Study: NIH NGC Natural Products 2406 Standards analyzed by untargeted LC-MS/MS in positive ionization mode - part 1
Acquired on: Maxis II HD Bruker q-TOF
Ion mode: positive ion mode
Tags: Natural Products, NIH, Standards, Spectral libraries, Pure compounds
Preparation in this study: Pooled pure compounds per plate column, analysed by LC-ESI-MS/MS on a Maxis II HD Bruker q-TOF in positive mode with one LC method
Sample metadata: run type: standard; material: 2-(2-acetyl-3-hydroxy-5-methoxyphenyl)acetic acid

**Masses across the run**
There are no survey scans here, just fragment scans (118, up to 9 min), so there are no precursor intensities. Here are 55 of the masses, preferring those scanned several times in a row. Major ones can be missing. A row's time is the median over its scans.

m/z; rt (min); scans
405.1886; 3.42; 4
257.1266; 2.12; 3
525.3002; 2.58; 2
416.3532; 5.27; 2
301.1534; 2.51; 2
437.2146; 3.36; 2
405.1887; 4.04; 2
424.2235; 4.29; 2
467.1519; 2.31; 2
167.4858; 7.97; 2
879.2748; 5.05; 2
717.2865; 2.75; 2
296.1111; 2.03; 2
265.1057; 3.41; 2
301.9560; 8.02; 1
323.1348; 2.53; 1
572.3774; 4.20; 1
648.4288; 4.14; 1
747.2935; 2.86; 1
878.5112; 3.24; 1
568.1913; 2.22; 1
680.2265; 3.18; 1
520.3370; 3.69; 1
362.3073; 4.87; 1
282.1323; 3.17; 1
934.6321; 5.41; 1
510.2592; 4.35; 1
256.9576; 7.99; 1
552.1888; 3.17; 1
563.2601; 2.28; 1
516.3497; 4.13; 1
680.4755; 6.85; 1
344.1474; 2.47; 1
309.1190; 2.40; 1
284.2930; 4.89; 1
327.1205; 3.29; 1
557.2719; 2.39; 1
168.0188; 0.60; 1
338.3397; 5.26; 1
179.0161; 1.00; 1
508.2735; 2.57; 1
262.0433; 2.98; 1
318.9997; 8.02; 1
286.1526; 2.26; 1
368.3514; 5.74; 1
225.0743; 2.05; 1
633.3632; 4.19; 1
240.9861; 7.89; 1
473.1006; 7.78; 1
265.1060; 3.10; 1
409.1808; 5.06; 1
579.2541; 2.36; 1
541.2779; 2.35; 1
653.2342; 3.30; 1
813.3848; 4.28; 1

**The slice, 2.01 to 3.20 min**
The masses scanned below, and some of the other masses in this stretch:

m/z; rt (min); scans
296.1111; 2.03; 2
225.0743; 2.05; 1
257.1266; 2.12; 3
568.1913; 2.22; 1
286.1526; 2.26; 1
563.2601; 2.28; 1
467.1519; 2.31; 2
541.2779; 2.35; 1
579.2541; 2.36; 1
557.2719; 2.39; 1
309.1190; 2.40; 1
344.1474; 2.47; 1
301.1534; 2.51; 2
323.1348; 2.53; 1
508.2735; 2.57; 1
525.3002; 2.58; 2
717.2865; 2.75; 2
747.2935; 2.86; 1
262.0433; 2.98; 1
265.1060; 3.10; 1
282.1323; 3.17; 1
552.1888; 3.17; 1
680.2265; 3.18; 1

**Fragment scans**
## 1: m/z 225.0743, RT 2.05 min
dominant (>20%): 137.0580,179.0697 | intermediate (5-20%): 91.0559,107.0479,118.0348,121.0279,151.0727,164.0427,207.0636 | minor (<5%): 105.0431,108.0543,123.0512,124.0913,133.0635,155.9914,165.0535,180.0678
C11H13O5+; most likely C11H12O5 as [M+H]+. No structure assigned.
Fragment ions: 91.0559 C7H7+ | 107.0479 C7H7O+ | 121.0279 C7H5O2+ | 137.0580 C8H9O2+ | 179.0697 C10H11O3+ | 207.0636 C11H11O4+

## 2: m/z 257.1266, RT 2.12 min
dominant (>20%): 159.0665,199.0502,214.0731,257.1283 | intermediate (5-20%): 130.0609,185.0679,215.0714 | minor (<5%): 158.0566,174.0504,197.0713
Best ion formula, uncertain: C15H17N2O2+.
Fragment ions: 197.0713 C12H9N2O+ | 199.0502 C11H7N2O2+ | 257.1283 C15H17N2O2+ precursor

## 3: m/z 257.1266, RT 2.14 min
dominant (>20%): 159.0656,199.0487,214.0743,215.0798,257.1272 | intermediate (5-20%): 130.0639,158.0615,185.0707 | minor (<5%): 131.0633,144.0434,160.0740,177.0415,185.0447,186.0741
Composition C15H17N2O2+; not identified further.
Fragment ions: 130.0639 C9H8N+ | 158.0615 C10H8NO+ | 160.0740 C10H10NO+ | 185.0707 C11H9N2O+ | 199.0487 C11H7N2O2+ | 257.1272 C15H17N2O2+ precursor

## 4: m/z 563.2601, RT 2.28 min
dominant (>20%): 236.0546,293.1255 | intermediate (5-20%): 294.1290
Best ion formula, uncertain: C32H36N4NaO4+.

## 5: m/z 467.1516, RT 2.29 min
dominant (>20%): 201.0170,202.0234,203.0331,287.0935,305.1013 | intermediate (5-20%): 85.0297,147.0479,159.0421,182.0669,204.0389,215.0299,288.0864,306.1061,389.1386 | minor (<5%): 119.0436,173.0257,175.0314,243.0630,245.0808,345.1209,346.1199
C22H27O11+; most likely C22H26O11 as [M+H]+. No structure assigned. Likely class: Coumarins and derivatives.
Structure candidates for C22H26O11 [M+H]+, most likely first: CC(C)(OC1OC(CO)C(O)C(O)C1O)C(O)COc1c2ccoc2cc2oc(=O)ccc12 (0.27) | CC(C)(OC1OC(CO)C(O)C(O)C1O)C(O)COc1c2occc2cc2ccc(=O)oc12 (0.04) | not listed (0.69)
Fragment ions: 85.0297 C4H5O2+ | 203.0331 C11H7O4+ | 245.0808 C14H13O4+ | 287.0935 C16H15O5+ | 305.1013 C16H17O6+ | 345.1209 C15H21O9+

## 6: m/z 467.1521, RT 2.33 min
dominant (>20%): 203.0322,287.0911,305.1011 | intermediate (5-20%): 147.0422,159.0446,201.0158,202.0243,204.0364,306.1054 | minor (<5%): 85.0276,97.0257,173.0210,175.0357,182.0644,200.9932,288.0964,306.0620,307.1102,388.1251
C22H27O11+; most likely C22H26O11 as [M+H]+. No structure assigned.
Structure candidates for C22H26O11 [M+H]+, most likely first: CC(C)(OC1OC(CO)C(O)C(O)C1O)C(O)COc1c2ccoc2cc2oc(=O)ccc12 (0.27) | CC(C)(OC1OC(CO)C(O)C(O)C1O)C(O)COc1c2occc2cc2ccc(=O)oc12 (0.04) | not listed (0.69)
Fragment ions: 159.0446 C10H7O2+ | 203.0322 C11H7O4+ | 287.0911 C16H15O5+ | 305.1011 C16H17O6+

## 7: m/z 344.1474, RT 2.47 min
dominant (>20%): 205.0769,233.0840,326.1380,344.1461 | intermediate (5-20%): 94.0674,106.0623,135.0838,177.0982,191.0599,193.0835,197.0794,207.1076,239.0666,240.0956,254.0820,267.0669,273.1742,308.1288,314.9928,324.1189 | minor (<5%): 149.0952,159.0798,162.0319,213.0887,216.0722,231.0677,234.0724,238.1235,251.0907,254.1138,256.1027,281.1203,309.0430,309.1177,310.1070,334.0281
C19H22NO5+; most likely C19H21NO5 as [M+H]+. No structure assigned. A better scan would help confirm this.
Structure candidates for C19H21NO5 [M+H]+, most likely first: n-feruloyl-3-methoxytyramine, COc1cc(C=CC(=O)NCCc2ccc(O)c(OC)c2)ccc1O (0.10) | N-trans-Sinapoyltyramine, COc1cc(C=CC(=O)NCCc2ccc(O)cc2)cc(OC)c1O (0.06) | COc1cc(C=CC(=O)NCC(OC)c2ccc(O)cc2)ccc1O (0.03) | not listed (0.81)
Fragment ions: 159.0798 C11H11O+ | 197.0794 C10H13O4+ | 238.1235 C16H16NO+ | 254.0820 C15H12NO3+ | 267.0669 C16H11O4+ | 281.1203 C18H17O3+ | 308.1288 C19H18NO3+ | 326.1380 C19H20NO4+ | 344.1461 C19H22NO5+ precursor

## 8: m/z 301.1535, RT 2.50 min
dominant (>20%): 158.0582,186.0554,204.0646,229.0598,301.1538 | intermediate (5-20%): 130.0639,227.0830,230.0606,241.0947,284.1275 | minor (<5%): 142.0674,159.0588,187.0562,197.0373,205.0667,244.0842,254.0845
Best ion formula, uncertain: C17H21N2O3+.
Fragment ions: 130.0639 C9H8N+ | 158.0582 C10H8NO+ | 186.0554 C11H8NO2+ | 204.0646 C11H10NO3+ | 227.0830 C13H11N2O2+ | 229.0598 C12H9N2O3+ | 241.0947 C14H13N2O2+ | 284.1275 C17H18NO3+ | 301.1538 C17H21N2O3+ precursor

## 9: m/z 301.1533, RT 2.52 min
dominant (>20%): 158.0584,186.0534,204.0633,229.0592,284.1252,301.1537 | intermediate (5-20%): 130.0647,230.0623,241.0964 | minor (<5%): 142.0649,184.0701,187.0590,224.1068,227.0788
Best ion formula, uncertain: C17H21N2O3+.
Fragment ions: 130.0647 C9H8N+ | 158.0584 C10H8NO+ | 186.0534 C11H8NO2+ | 204.0633 C11H10NO3+ | 229.0592 C12H9N2O3+ | 241.0964 C14H13N2O2+ | 284.1252 C17H18NO3+ | 301.1537 C17H21N2O3+ precursor

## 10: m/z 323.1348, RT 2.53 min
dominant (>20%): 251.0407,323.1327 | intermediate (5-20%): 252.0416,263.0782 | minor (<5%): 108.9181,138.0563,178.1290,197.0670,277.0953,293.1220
Best ion formula, uncertain: C17H20N2NaO3+. This ion alone may not settle the call.
Fragment ions: 138.0563 C7H8NO2+ | 251.0407 C12H8N2NaO3+ | 263.0782 C14H12N2NaO2+ | 277.0953 C15H14N2NaO2+

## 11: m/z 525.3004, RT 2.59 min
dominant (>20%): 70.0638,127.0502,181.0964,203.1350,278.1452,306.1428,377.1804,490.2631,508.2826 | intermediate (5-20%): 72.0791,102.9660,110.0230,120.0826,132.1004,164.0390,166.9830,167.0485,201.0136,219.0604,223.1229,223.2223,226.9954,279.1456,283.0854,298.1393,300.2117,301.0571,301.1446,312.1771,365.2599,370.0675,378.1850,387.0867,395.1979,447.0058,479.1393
Composition C30H41N2O6+; not identified further. A better scan would help confirm this.
Fragment ions: 70.0638 C4H8N+ | 72.0791 C4H10N+ | 110.0230 C5H4NO2+ | 120.0826 C8H10N+ | 127.0502 C5H7N2O2+ | 132.1004 C6H14NO2+ | 167.0485 C12H7O+ | 181.0964 C9H13N2O2+ | 201.0136 C6H5N2O6+ | 219.0604 C7H11N2O6+ | 223.1229 C15H15N2+ | 283.0854 C19H11N2O+ | 301.1446 C18H21O4+ | 312.1771 C16H26NO5+ | 365.2599 C24H33N2O+ | 490.2631 C30H36NO5+

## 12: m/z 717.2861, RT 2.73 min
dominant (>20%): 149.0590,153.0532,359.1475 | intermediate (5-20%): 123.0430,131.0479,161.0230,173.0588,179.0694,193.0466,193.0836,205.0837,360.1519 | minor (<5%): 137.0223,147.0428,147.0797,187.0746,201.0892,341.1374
Best ion formula, uncertain: C40H45O12+. A better scan would help confirm this.
Fragment ions: 123.0430 C7H7O2+ | 131.0479 C9H7O+ | 149.0590 C9H9O2+ | 153.0532 C8H9O3+ | 161.0230 C9H5O3+ | 173.0588 C11H9O2+ | 179.0694 C10H11O3+ | 201.0892 C13H13O2+ | 205.0837 C12H13O3+ | 341.1374 C20H21O5+ | 359.1475 C20H23O6+

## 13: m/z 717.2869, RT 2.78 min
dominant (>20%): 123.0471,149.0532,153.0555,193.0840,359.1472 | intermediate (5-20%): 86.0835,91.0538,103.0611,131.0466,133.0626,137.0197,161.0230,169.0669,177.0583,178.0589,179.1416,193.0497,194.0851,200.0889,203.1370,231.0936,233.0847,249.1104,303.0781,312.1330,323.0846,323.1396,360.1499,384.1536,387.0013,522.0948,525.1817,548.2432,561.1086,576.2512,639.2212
Best ion formula, uncertain: C40H45O12+. A better scan would help confirm this.
Fragment ions: 91.0538 C7H7+ | 153.0555 C8H9O3+ | 161.0230 C9H5O3+ | 179.1416 C12H19O+ | 193.0497 C10H9O4+ | 193.0840 C11H13O3+ | 249.1104 C14H17O4+ | 323.1396 C24H19O+ | 525.1817 C28H29O10+ | 561.1086 C29H21O12+ | 639.2212 C37H35O10+

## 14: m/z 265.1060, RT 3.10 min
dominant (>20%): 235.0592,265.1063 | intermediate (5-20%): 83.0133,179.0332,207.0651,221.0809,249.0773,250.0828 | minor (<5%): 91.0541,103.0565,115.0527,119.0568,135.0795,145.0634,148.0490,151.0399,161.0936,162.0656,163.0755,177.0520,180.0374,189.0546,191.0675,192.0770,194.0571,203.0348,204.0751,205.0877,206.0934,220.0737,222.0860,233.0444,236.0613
C14H17O5+; most likely C14H16O5 as [M+H]+. No structure assigned. Likely class: Coumarins and derivatives.
Structure candidates for C14H16O5 [M+H]+, most likely first: 4,7,8-trimethoxy-3,5-dimethylchromen-2-one, COc1cc(C)c2c(OC)c(C)c(=O)oc2c1OC (0.49) | 4,6,7-trimethoxy-3,5-dimethylcoumarin, COc1cc2oc(=O)c(C)c(OC)c2c(C)c1OC (0.04) | not listed (0.47)
Fragment ions: 83.0133 C4H3O2+ | 91.0541 C7H7+ | 135.0795 C9H11O+ | 145.0634 C10H9O+ | 151.0399 C8H7O3+ | 163.0755 C10H11O2+ | 179.0332 C9H7O4+ | 189.0546 C11H9O3+ | 203.0348 C11H7O4+ | 207.0651 C11H11O4+ | 221.0809 C12H13O4+ | 235.0592 C12H11O5+ | 249.0773 C13H13O5+ | 265.1063 C14H17O5+ precursor

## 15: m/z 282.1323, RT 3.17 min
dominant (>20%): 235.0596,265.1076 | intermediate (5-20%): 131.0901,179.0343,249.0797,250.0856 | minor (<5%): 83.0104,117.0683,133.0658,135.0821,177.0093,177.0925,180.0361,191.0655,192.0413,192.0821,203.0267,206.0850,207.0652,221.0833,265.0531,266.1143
Comes out with scan 14, and together they fit one molecule, C14H16O5, as [M+H]+ there and [M+NH4]+ here. [M+NH4]+ of C14H16O5; a weak lead is 4,7,8-trimethoxy-3,5-dimethylchromen-2-one, COc1cc(C)c2c(OC)c(C)c(=O)oc2c1OC or something close to it.
Structure candidates for C14H16O5 [M+NH4]+, most likely first: 4,7,8-trimethoxy-3,5-dimethylchromen-2-one, COc1cc(C)c2c(OC)c(C)c(=O)oc2c1OC (0.47) | not listed (0.53)
Fragment ions: 117.0683 C9H9+ | 135.0821 C9H11O+ | 179.0343 C9H7O4+ | 207.0652 C11H11O4+ | 221.0833 C12H13O4+ | 265.1076 C14H17O5+

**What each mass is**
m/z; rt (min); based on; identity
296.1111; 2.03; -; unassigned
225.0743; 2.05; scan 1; probably C11H12O5 [M+H]+
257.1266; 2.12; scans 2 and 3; tentatively C15H17N2O2+
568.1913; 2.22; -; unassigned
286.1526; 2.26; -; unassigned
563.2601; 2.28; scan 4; tentatively C32H36N4NaO4+
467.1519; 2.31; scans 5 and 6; probably C22H26O11 [M+H]+
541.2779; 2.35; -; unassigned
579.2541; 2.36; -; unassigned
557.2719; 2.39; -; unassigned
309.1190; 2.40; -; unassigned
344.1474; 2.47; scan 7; probably C19H21NO5 [M+H]+
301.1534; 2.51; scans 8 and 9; tentatively C17H21N2O3+
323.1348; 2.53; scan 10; tentatively C17H20N2NaO3+
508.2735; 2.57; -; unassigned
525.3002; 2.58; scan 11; probably C30H41N2O6+
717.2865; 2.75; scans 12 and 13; tentatively C40H45O12+
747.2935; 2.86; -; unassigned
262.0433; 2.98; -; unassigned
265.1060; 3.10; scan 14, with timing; probably [M+H]+ of the molecule that gives 282.1323 (tentatively 4,7,8-trimethoxy-3,5-dimethylchromen-2-one or an isomer)
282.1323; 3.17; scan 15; tentatively 4,7,8-trimethoxy-3,5-dimethylchromen-2-one or an isomer, C14H16O5 [M+NH4]+
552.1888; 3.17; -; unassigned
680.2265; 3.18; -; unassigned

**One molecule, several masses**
- At 3.17 min, 2 masses probably come from one molecule, tentatively 4,7,8-trimethoxy-3,5-dimethylchromen-2-one or an isomer (C14H16O5): 282.1323 [M+NH4]+ and 265.1060 [M+H]+.